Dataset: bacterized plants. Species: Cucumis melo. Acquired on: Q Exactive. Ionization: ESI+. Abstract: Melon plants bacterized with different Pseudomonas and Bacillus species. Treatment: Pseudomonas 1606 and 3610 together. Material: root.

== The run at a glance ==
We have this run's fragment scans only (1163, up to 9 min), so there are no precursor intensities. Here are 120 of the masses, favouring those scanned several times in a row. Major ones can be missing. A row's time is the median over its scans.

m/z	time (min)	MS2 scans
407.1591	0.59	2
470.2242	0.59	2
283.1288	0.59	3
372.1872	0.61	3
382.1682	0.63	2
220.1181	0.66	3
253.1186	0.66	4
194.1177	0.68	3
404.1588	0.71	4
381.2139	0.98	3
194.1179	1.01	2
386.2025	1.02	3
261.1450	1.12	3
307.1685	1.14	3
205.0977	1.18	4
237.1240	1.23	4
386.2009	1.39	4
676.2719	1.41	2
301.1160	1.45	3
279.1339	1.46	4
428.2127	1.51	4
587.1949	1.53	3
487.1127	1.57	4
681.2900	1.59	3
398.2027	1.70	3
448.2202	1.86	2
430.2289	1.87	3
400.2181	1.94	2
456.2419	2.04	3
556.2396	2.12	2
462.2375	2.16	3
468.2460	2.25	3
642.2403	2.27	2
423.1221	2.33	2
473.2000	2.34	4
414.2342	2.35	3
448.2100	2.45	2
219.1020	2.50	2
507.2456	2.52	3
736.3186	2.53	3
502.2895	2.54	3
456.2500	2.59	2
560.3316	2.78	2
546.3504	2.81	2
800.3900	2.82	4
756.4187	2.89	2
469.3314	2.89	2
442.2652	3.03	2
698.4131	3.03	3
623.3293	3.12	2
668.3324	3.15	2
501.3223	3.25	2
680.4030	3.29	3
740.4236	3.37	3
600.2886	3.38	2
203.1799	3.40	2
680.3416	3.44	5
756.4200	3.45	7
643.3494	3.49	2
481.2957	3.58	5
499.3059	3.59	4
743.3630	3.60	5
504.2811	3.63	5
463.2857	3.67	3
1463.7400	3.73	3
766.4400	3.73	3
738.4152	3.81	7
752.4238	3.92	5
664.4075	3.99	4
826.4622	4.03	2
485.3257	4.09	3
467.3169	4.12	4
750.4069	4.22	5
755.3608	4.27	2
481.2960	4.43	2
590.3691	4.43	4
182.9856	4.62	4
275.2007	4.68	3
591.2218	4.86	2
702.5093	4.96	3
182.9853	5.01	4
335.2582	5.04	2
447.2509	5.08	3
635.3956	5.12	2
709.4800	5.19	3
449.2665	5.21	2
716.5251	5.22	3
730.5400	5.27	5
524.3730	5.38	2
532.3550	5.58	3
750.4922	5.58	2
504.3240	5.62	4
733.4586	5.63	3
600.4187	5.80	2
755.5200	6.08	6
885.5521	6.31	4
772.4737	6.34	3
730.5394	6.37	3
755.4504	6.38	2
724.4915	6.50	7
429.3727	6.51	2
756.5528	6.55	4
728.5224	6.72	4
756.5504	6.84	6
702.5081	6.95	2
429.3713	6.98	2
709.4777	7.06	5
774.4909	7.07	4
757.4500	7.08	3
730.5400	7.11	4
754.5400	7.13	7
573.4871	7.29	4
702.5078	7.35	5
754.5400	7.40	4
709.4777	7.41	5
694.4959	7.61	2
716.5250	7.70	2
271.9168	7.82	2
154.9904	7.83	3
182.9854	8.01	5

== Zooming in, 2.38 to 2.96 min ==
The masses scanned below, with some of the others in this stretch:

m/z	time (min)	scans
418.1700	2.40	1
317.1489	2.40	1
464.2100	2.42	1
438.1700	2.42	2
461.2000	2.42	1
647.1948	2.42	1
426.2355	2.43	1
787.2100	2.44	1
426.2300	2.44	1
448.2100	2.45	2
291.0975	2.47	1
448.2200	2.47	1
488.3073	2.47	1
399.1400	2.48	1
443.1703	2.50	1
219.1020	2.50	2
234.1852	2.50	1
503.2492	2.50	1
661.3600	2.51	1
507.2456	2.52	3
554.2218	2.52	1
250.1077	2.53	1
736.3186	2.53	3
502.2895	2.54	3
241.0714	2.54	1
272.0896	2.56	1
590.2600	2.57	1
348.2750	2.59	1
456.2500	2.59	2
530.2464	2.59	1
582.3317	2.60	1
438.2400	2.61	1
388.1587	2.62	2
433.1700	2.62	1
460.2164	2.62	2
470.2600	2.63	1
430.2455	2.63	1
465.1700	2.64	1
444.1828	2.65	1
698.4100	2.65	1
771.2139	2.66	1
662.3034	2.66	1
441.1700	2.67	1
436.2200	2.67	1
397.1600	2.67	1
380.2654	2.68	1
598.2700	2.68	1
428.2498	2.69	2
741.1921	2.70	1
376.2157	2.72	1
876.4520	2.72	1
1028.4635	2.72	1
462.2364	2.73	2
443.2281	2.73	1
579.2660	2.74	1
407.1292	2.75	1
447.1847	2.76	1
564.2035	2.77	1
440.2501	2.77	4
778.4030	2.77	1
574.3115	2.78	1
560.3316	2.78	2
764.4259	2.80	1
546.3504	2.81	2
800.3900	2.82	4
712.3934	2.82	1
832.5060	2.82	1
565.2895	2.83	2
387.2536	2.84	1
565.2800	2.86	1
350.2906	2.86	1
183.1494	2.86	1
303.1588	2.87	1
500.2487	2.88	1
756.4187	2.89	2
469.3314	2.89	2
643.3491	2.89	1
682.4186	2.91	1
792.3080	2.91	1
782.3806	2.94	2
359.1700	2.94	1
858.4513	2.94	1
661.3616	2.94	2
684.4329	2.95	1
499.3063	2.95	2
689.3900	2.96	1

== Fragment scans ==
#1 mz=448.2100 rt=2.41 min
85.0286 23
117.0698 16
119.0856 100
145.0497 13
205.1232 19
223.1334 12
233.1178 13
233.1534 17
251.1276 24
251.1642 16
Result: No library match. Formula candidates: C20H35NO8P+ 0.33. Small ions: 119.0856 C9H11+, 117.0698 C9H9+, 85.0286 C4H5O2+.

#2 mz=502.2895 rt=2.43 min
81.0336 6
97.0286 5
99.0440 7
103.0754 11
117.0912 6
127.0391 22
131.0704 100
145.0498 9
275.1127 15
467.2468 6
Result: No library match. Formula: undetermined. Small ions: 127.0391 C6H7O3+, 117.0912 C6H13O2+, 103.0754 C5H11O2+, 97.0286 C5H5O2+, 81.0336 C5H5O+.

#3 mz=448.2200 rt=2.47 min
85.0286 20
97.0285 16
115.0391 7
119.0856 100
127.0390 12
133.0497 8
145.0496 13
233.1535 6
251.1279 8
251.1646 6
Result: C20H34NO10+; most likely C20H30O10 as [M+NH4]+. No structure assigned. (p = 0.97). Class: Organooxygen compounds.
Assigned peaks: 251.1646 C15H23O3+; 251.1279 C14H19O4+; 233.1535 C15H21O2+; 145.0496 C6H9O4+; 133.0497 C5H9O4+; 127.0390 C6H7O3+; 119.0856 C9H11+; 115.0391 C5H7O3+; 97.0285 C5H5O2+; 85.0286 C4H5O2+

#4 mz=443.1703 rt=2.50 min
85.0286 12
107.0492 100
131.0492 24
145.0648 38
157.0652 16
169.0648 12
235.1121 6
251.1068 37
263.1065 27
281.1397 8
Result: The ion is C24H27O8+. (p = 0.93).
Assigned peaks: 281.1397 C15H21O5+; 263.1065 C18H15O2+; 251.1068 C17H15O2+; 235.1121 C17H15O+; 169.0648 C12H9O+; 157.0652 C11H9O+; 145.0648 C10H9O+; 131.0492 C9H7O+; 107.0492 C7H7O+; 85.0286 C4H5O2+
Ranked candidates for C24H28O9 [M+H-H2O]+: OCC=Cc1ccc2c(c1)C(CO)C(c1ccc(OC3OC(CO)C(O)C(O)C3O)cc1)O2 (in silico), p=0.13; other, p=0.87

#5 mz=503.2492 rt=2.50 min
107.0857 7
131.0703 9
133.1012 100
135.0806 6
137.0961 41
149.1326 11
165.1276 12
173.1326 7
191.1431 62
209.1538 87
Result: The ion is C24H39O11+. (p = 1.00).
Assigned peaks: 209.1538 C13H21O2+; 191.1431 C13H19O+; 173.1326 C13H17+; 165.1276 C11H17O+; 149.1326 C11H17+; 137.0961 C9H13O+; 135.0806 C9H11O+; 133.1012 C10H13+; 131.0703 C6H11O3+; 107.0857 C8H11+

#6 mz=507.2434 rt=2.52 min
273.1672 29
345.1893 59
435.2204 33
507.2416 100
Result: C21H40NaO12+; most likely C21H40O12 as [M+Na]+. No structure assigned. This ion alone may not settle the call. (p = 0.77).
Assigned peaks: 507.2416 C21H40NaO12+ precursor; 435.2204 C18H36NaO10+ loss of C3H4O2; 345.1893 C15H30NaO7+; 273.1672 C12H26NaO5+

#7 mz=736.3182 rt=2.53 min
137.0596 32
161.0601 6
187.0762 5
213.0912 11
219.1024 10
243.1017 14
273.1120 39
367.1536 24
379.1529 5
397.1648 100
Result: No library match. Formula candidates: C36H50NO15+ 0.53. Top candidate: [M+NH4]+ of C36H46O15. Assuming C36H50NO15+: fragments: 397.1648 C23H25O6+, 379.1529 C23H23O5+, 367.1536 C22H23O5+, 273.1120 C16H17O4+, 243.1017 C15H15O3+, 219.1024 C13H15O3+, 213.0912 C14H13O2+, 187.0762 C12H11O2+, 161.0601 C10H9O2+, 137.0596 C8H9O2+.

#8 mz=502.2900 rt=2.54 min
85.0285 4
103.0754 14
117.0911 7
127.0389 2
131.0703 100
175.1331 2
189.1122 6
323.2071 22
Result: Comes out with scan 6, and together they fit one molecule, C21H40O12, as [M+Na]+ there and [M+NH4]+ here. That would make the ion C21H44NO12+.
Assigned peaks: 323.2071 C15H31O7+; 189.1122 C9H17O4+; 131.0703 C6H11O3+; 117.0911 C6H13O2+; 103.0754 C5H11O2+

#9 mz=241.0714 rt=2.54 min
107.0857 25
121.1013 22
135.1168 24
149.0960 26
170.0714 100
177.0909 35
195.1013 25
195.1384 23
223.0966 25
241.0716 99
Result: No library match. Formula: undetermined. Small ions: 107.0857 C8H11+.

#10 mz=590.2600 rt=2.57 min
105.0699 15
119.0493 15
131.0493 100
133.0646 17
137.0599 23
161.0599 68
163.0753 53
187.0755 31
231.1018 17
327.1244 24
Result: C30H40NO11+; most likely C30H36O11 as [M+NH4]+. No structure assigned. (p = 0.99).
Assigned peaks: 327.1244 C19H19O5+; 231.1018 C14H15O3+; 187.0755 C12H11O2+; 163.0753 C10H11O2+; 161.0599 C10H9O2+; 137.0599 C8H9O2+; 133.0646 C9H9O+; 131.0493 C9H7O+; 119.0493 C8H7O+; 105.0699 C8H9+
Ranked candidates for C30H36O11 [M+NH4]+: COc1cc(C(O)C(CO)Oc2ccc(C(O)C(CO)Oc3ccc(C=CCO)cc3OC)cc2OC)ccc1O (in silico), p=0.12; other, p=0.88

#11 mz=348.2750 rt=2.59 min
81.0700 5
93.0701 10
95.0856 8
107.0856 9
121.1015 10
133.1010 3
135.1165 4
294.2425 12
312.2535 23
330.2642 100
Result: C18H38NO5+; most likely C18H37NO5 as [M+H]+. No structure assigned. (p = 0.96).
Assigned peaks: 330.2642 C18H36NO4+ loss of H2O; 312.2535 C18H34NO3+ loss of 2 H2O; 294.2425 C18H32NO2+ loss of 3 H2O; 121.1015 C9H13+; 107.0856 C8H11+; 95.0856 C7H11+; 93.0701 C7H9+; 81.0700 C6H9+

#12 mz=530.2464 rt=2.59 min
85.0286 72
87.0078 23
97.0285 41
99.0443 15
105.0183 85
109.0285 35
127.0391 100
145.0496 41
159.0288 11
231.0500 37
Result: C21H40NO14+; most likely C21H36O14 as [M+NH4]+. No structure assigned. (p = 0.96).
Assigned peaks: 231.0500 C9H11O7+; 159.0288 C6H7O5+; 145.0496 C6H9O4+; 127.0391 C6H7O3+; 109.0285 C6H5O2+; 105.0183 C3H5O4+; 99.0443 C5H7O2+; 97.0285 C5H5O2+; 87.0078 C3H3O3+; 85.0286 C4H5O2+

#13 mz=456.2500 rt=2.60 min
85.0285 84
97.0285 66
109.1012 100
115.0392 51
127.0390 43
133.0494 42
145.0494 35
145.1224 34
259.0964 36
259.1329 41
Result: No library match. Formula candidates: C25H34N3O5+ 0.48; C23H39NO6P+ 0.11. Small ions: 115.0392 C5H7O3+, 109.1012 C8H13+, 97.0285 C5H5O2+, 85.0285 C4H5O2+.

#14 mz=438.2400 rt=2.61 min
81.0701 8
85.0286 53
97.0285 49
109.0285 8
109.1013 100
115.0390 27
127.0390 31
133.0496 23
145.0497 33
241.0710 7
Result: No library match. Formula candidates: C25H32N3O4+ 0.37; C23H37NO5P+ 0.11. Small ions: 115.0390 C5H7O3+, 109.1013 C8H13+, 109.0285 C6H5O2+, 97.0285 C5H5O2+, 85.0286 C4H5O2+, 81.0701 C6H9+.

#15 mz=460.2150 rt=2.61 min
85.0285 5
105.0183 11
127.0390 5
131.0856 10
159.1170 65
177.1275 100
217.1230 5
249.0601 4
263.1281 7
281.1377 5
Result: C19H35NNaO10+; most likely C19H35NO10 as [M+Na]+. No structure assigned. This scan alone may not settle the call. (p = 0.79).
Assigned peaks: 281.1377 C13H22NaO5+; 249.0601 C9H13O8+; 217.1230 C14H17O2+; 177.1275 C12H17O+; 159.1170 C12H15+; 131.0856 C10H11+; 127.0390 C6H7O3+; 105.0183 C3H5O4+; 85.0285 C4H5O2+

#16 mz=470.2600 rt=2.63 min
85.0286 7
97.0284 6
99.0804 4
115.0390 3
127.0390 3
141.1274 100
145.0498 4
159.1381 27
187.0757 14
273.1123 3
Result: C20H40NO11+; most likely C20H36O11 as [M+NH4]+. No structure assigned. (p = 0.99).
Assigned peaks: 187.0757 C12H11O2+; 159.1381 C9H19O2+; 141.1274 C9H17O+; 97.0284 C5H5O2+; 85.0286 C4H5O2+

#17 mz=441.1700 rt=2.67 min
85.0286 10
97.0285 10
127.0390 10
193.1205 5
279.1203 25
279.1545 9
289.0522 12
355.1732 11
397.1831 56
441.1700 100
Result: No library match. Formula: undetermined. Small ions: 97.0285 C5H5O2+, 85.0286 C4H5O2+.

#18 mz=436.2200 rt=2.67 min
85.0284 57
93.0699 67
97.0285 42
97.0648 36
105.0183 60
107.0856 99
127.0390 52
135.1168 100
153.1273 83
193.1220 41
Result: C19H34NO10+; most likely C19H30O10 as [M+NH4]+. No structure assigned. (p = 0.96).
Assigned peaks: 193.1220 C12H17O2+; 153.1273 C10H17O+; 135.1168 C10H15+; 127.0390 C6H7O3+; 107.0856 C8H11+; 105.0183 C3H5O4+; 97.0648 C6H9O+; 97.0285 C5H5O2+; 93.0699 C7H9+; 85.0284 C4H5O2+
Ranked candidates for C19H30O10 [M+NH4]+: CC(C)C1=CC(OC2OC(COC(=O)CC(=O)O)C(O)C(O)C2O)C(C)(O)CC1, p=0.10; CC(C)C1=C(OC2OC(COC(=O)CC(=O)O)C(O)C(O)C2O)CC(C)(O)CC1, p=0.04; other, p=0.86

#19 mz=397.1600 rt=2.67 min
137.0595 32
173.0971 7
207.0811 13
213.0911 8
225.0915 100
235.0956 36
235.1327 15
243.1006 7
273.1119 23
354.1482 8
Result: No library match. Formula candidates: C18H25N2O8+ 0.12.

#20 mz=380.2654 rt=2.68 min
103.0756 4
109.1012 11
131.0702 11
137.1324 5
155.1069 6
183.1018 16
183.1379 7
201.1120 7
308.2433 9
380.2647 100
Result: Best ion formula, uncertain: C18H38NO7+. This ion alone may not settle the call. (p = 0.67).
Assigned peaks: 380.2647 C18H38NO7+ precursor; 308.2433 C15H34NO5+ loss of C3H4O2; 201.1120 C10H17O4+; 183.1379 C11H19O2+; 183.1018 C10H15O3+; 155.1069 C9H15O2+; 137.1324 C10H17+; 131.0702 C6H11O3+; 109.1012 C8H13+; 103.0756 C5H11O2+

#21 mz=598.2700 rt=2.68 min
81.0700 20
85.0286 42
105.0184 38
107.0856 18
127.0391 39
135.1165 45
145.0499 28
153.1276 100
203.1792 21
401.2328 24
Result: C25H44NO15+; most likely C25H40O15 as [M+NH4]+. No structure assigned. (p = 0.95).
Assigned peaks: 401.2328 C24H33O5+; 203.1792 C15H23+; 153.1276 C10H17O+; 145.0499 C6H9O4+; 135.1165 C10H15+; 127.0391 C6H7O3+; 107.0856 C8H11+; 105.0184 C3H5O4+; 85.0286 C4H5O2+; 81.0700 C6H9+

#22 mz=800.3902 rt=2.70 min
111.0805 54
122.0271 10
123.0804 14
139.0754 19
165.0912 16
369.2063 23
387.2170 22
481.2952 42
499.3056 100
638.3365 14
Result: C39H62NO14S+; most likely C39H61NO14S as [M+H]+. No structure assigned. (p = 0.76). Class: Steroids and steroid derivatives.
Assigned peaks: 638.3365 C33H52NO9S+; 499.3056 C30H43O6+; 481.2952 C30H41O5+; 387.2170 C23H31O5+; 369.2063 C23H29O4+; 165.0912 C10H13O2+; 139.0754 C8H11O2+; 123.0804 C8H11O+; 122.0271 C3H8NO2S+; 111.0805 C7H11O+
Ranked candidates for C39H61NO14S [M+H]+: CC1(C)C(=O)C(OC2OC(CO)C(O)C(O)C2O)CC2C1=CCC1C2(C)C(=O)CC2(C)C(C(C)(O)C(=O)CC(SCC(N)C(=O)O)C(C)(C)O)C(O)CC12C (in silico), p=0.14; other, p=0.86

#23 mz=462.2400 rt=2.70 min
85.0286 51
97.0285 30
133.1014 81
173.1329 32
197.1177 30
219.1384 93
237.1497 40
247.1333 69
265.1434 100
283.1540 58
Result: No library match. Formula candidates: C27H32N3O4+ 0.47; C25H37NO5P+ 0.13. Small ions: 173.1329 C13H17+, 133.1014 C10H13+, 85.0286 C4H5O2+.

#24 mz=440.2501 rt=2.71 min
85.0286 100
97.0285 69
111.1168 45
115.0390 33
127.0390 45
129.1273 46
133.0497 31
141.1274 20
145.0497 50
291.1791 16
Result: C19H38NO10+; most likely C19H34O10 as [M+NH4]+. No structure assigned. (p = 0.97).
Assigned peaks: 291.1791 C14H27O6+; 145.0497 C6H9O4+; 141.1274 C9H17O+; 133.0497 C5H9O4+; 129.1273 C8H17O+; 127.0390 C6H7O3+; 115.0390 C5H7O3+; 111.1168 C8H15+; 97.0285 C5H5O2+; 85.0286 C4H5O2+

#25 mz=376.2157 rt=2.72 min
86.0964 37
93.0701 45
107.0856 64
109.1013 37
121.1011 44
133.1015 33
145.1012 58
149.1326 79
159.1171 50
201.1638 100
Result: Best ion formula, uncertain: C18H34NO5S+. (p = 0.78).
Assigned peaks: 201.1638 C15H21+; 159.1171 C12H15+; 149.1326 C11H17+; 145.1012 C11H13+; 133.1015 C10H13+; 121.1011 C9H13+; 109.1013 C8H13+; 107.0856 C8H11+; 93.0701 C7H9+

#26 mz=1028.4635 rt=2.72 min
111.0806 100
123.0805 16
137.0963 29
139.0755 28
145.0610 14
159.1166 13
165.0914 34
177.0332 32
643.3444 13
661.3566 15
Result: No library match. Formula: undetermined. Small ions: 159.1166 C12H15+, 145.0610 C5H9N2O3+, 137.0963 C9H13O+, 123.0805 C8H11O+, 111.0806 C7H11O+.

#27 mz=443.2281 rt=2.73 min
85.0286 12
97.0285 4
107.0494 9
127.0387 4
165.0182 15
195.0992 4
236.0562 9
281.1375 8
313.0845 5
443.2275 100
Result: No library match. Formula: undetermined. Small ions: 107.0494 C7H7O+, 85.0286 C4H5O2+.

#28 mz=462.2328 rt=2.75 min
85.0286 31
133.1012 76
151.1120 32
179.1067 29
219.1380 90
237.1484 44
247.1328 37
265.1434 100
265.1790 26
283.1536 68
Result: The ion is C19H37NNaO10+. This ion alone may not settle the call. (p = 0.95).
Assigned peaks: 247.1328 C15H19O3+; 237.1484 C14H21O3+; 219.1380 C14H19O2+; 179.1067 C11H15O2+; 151.1120 C10H15O+; 133.1012 C10H13+; 85.0286 C4H5O2+

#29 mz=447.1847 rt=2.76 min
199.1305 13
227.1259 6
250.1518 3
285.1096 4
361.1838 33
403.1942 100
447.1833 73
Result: C18H32NaO11+; most likely C18H32O11 as [M+Na]+. No structure assigned. (p = 0.95).
Assigned peaks: 447.1833 C18H32NaO11+ precursor; 403.1942 C17H32NaO9+ loss of CO2; 361.1838 C15H30NaO8+ loss of C3H2O3; 227.1259 C10H20NaO4+; 199.1305 C9H20NaO3+

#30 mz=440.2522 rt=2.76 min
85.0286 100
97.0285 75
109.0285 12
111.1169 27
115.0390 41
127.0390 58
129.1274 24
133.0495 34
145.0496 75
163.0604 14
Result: C19H38NO10+; most likely C19H34O10 as [M+NH4]+. No structure assigned. (p = 0.95).
Assigned peaks: 163.0604 C6H11O5+; 145.0496 C6H9O4+; 133.0495 C5H9O4+; 129.1274 C8H17O+; 127.0390 C6H7O3+; 115.0390 C5H7O3+; 111.1169 C8H15+; 109.0285 C6H5O2+; 97.0285 C5H5O2+; 85.0286 C4H5O2+

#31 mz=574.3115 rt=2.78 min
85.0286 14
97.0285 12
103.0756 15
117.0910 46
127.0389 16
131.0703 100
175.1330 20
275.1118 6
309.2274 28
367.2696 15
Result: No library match. Formula: undetermined. Small ions: 103.0756 C5H11O2+, 97.0285 C5H5O2+, 85.0286 C4H5O2+.

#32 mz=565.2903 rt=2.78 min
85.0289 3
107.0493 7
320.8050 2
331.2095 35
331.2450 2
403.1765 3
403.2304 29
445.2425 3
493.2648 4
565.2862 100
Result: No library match. Formula: undetermined. Small ions: 107.0493 C7H7O+, 85.0289 C4H5O2+.

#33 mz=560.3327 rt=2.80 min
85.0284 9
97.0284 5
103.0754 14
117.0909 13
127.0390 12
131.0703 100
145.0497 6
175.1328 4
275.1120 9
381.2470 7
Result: Best ion formula, uncertain: C24H50NO13+. (p = 0.68).
Assigned peaks: 381.2470 C18H37O8+; 275.1120 C12H19O7+; 175.1328 C9H19O3+; 145.0497 C6H9O4+; 131.0703 C6H11O3+; 127.0390 C6H7O3+; 117.0909 C6H13O2+; 103.0754 C5H11O2+; 97.0284 C5H5O2+; 85.0284 C4H5O2+

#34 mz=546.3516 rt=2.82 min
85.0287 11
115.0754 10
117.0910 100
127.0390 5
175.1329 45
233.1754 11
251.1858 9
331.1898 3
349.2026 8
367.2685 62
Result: C24H52NO12+; most likely C24H48O12 as [M+NH4]+. No structure assigned. (p = 0.92).
Assigned peaks: 367.2685 C18H39O7+; 251.1858 C12H27O5+; 233.1754 C12H25O4+; 175.1329 C9H19O3+; 127.0390 C6H7O3+; 117.0910 C6H13O2+; 115.0754 C6H11O2+; 85.0287 C4H5O2+
Ranked candidates for C24H48O12 [M+NH4]+: CC(CO)OCC(C)OCC(C)OCC(C)OCC(C)OCC(C)OC1OC(CO)C(O)C(O)C1O (in silico), p=0.08; CC(O)COC(C)COC(C)COC(C)COC(C)COC(C)COC1OC(CO)C(O)C(O)C1O (in silico), p=0.08; other, p=0.84

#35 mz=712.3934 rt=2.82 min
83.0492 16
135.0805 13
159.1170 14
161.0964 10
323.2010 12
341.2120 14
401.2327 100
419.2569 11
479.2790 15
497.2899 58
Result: C36H58NO13+; most likely C36H54O13 as [M+NH4]+. No structure assigned. (p = 0.95).
Assigned peaks: 401.2327 C24H33O5+; 341.2120 C22H29O3+; 323.2010 C22H27O2+; 161.0964 C11H13O+; 159.1170 C12H15+; 135.0805 C9H11O+; 83.0492 C5H7O+

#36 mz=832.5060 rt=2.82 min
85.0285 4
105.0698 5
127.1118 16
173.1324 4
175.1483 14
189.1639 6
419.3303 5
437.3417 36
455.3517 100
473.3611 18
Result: C42H74NO15+; most likely C42H70O15 as [M+NH4]+. No structure assigned. (p = 0.94).
Assigned peaks: 473.3611 C30H49O4+; 455.3517 C30H47O3+; 437.3417 C30H45O2+; 419.3303 C30H43O+; 189.1639 C14H21+; 175.1483 C13H19+; 173.1324 C13H17+; 127.1118 C8H15O+; 105.0698 C8H9+; 85.0285 C4H5O2+

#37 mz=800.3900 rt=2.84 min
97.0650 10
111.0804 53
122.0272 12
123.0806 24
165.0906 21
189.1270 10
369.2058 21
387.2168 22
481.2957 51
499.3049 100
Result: Best ion formula, uncertain: C39H62NO14S+. (p = 0.53).
Assigned peaks: 499.3049 C30H43O6+; 481.2957 C30H41O5+; 387.2168 C23H31O5+; 369.2058 C23H29O4+; 189.1270 C13H17O+; 165.0906 C10H13O2+; 123.0806 C8H11O+; 122.0272 C3H8NO2S+; 111.0804 C7H11O+; 97.0650 C6H9O+

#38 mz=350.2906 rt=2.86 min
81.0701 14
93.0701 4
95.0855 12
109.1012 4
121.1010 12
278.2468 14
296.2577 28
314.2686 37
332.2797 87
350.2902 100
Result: C18H40NO5+; most likely C18H39NO5 as [M+H]+. No structure assigned. (p = 0.99).
Assigned peaks: 350.2902 C18H40NO5+ precursor; 332.2797 C18H38NO4+ loss of H2O; 314.2686 C18H36NO3+ loss of 2 H2O; 296.2577 C18H34NO2+ loss of 3 H2O; 278.2468 C18H32NO+; 121.1010 C9H13+; 109.1012 C8H13+; 95.0855 C7H11+; 93.0701 C7H9+; 81.0701 C6H9+

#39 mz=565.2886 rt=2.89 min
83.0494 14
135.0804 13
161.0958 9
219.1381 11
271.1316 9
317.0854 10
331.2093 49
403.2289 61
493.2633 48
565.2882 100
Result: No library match. Formula: undetermined. Small ions: 83.0494 C5H7O+.

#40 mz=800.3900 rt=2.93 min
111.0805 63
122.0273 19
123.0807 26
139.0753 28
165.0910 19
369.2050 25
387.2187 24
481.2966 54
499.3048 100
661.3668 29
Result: C39H62NO14S+; most likely C39H61NO14S as [M+H]+. No structure assigned. (p = 0.74). Class: Steroids and steroid derivatives.
Assigned peaks: 499.3048 C30H43O6+; 369.2050 C23H29O4+; 165.0910 C10H13O2+; 139.0753 C8H11O2+; 123.0807 C8H11O+; 122.0273 C3H8NO2S+; 111.0805 C7H11O+
Ranked candidates for C39H61NO14S [M+H]+: CC1(C)C(=O)C(OC2OC(CO)C(O)C(O)C2O)CC2C1=CCC1C2(C)C(=O)CC2(C)C(C(C)(O)C(=O)CC(SCC(N)C(=O)O)C(C)(C)O)C(O)CC12C (in silico), p=0.14; other, p=0.86

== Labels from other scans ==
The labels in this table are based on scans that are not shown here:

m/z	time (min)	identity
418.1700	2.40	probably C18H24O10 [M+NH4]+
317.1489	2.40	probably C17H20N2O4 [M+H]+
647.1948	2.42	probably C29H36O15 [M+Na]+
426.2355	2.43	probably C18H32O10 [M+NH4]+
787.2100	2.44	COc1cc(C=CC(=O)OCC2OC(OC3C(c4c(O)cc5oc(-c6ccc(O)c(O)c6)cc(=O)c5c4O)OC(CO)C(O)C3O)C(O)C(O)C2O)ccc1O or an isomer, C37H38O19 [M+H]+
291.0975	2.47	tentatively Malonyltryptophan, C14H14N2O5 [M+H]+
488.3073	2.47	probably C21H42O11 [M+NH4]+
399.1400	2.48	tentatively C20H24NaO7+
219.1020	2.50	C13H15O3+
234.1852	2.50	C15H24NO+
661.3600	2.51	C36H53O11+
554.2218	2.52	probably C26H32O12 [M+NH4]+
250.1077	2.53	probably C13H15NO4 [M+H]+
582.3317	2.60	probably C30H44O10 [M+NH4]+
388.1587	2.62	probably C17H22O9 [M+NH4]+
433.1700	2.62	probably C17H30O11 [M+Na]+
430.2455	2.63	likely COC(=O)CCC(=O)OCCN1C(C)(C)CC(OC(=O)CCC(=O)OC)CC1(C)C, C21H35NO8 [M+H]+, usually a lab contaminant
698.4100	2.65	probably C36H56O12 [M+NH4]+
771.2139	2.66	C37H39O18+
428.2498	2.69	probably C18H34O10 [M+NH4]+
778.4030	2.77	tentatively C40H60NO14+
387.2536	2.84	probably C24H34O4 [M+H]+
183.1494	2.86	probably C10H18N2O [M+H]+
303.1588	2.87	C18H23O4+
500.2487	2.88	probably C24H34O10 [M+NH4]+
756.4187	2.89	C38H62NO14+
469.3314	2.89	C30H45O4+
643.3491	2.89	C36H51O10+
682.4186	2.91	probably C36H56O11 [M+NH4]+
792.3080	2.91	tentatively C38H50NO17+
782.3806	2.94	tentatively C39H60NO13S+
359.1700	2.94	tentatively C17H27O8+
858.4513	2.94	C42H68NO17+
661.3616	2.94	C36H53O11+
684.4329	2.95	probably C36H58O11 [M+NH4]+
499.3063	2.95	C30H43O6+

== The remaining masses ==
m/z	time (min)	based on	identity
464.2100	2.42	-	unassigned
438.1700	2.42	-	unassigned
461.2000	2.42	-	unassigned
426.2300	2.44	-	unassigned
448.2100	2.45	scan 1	unassigned
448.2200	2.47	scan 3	probably C20H30O10 [M+NH4]+
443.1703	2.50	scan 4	C24H27O8+
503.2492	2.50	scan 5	C24H39O11+
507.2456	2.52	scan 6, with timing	probably [M+Na]+ of the molecule that gives 502.2895 (C21H40O12)
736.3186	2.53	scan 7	unassigned
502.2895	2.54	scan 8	probably C21H40O12 [M+NH4]+
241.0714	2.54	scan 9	unassigned
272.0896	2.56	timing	probably [M+Na]+ of the molecule that gives 250.1077 (C13H15NO4)
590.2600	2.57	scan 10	probably C30H36O11 [M+NH4]+
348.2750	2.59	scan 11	probably C18H37NO5 [M+H]+
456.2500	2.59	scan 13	unassigned
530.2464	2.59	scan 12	probably C21H36O14 [M+NH4]+
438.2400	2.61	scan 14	unassigned
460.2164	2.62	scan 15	probably C19H35NO10 [M+Na]+
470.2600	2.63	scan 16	probably C20H36O11 [M+NH4]+
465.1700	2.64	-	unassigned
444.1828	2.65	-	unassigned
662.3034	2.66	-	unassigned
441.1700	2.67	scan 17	unassigned
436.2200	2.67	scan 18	probably C19H30O10 [M+NH4]+
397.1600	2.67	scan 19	unassigned
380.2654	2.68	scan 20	tentatively C18H38NO7+
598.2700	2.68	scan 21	probably C25H40O15 [M+NH4]+
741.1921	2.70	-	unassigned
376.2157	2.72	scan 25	tentatively C18H34NO5S+
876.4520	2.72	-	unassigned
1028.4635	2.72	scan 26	unassigned
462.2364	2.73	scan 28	probably C19H37NNaO10+
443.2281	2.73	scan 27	unassigned
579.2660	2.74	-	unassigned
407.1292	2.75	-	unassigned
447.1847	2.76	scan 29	probably C18H32O11 [M+Na]+
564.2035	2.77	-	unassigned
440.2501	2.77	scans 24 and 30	probably C19H34O10 [M+NH4]+
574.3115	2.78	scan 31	unassigned
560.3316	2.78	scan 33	tentatively C24H50NO13+
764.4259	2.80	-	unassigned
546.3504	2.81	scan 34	probably C24H48O12 [M+NH4]+
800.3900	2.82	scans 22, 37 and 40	probably C39H61NO14S [M+H]+
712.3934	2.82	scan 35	probably C36H54O13 [M+NH4]+
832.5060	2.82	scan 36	probably C42H70O15 [M+NH4]+
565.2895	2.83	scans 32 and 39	unassigned
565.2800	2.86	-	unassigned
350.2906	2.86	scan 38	probably C18H39NO5 [M+H]+
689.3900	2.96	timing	probably [M+Na]+ of the molecule that gives 684.4329 (C36H58O11)

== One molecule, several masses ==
- At 2.53 min, 2 masses probably come from one molecule, C13H15NO4: 250.1077 [M+H]+ and 272.0896 [M+Na]+.
- At 2.54 min, 2 masses probably come from one molecule, C21H40O12: 502.2895 [M+NH4]+ and 507.2456 [M+Na]+.
- At 2.95 min, 2 masses probably come from one molecule, C36H58O11: 684.4329 [M+NH4]+ and 689.3900 [M+Na]+.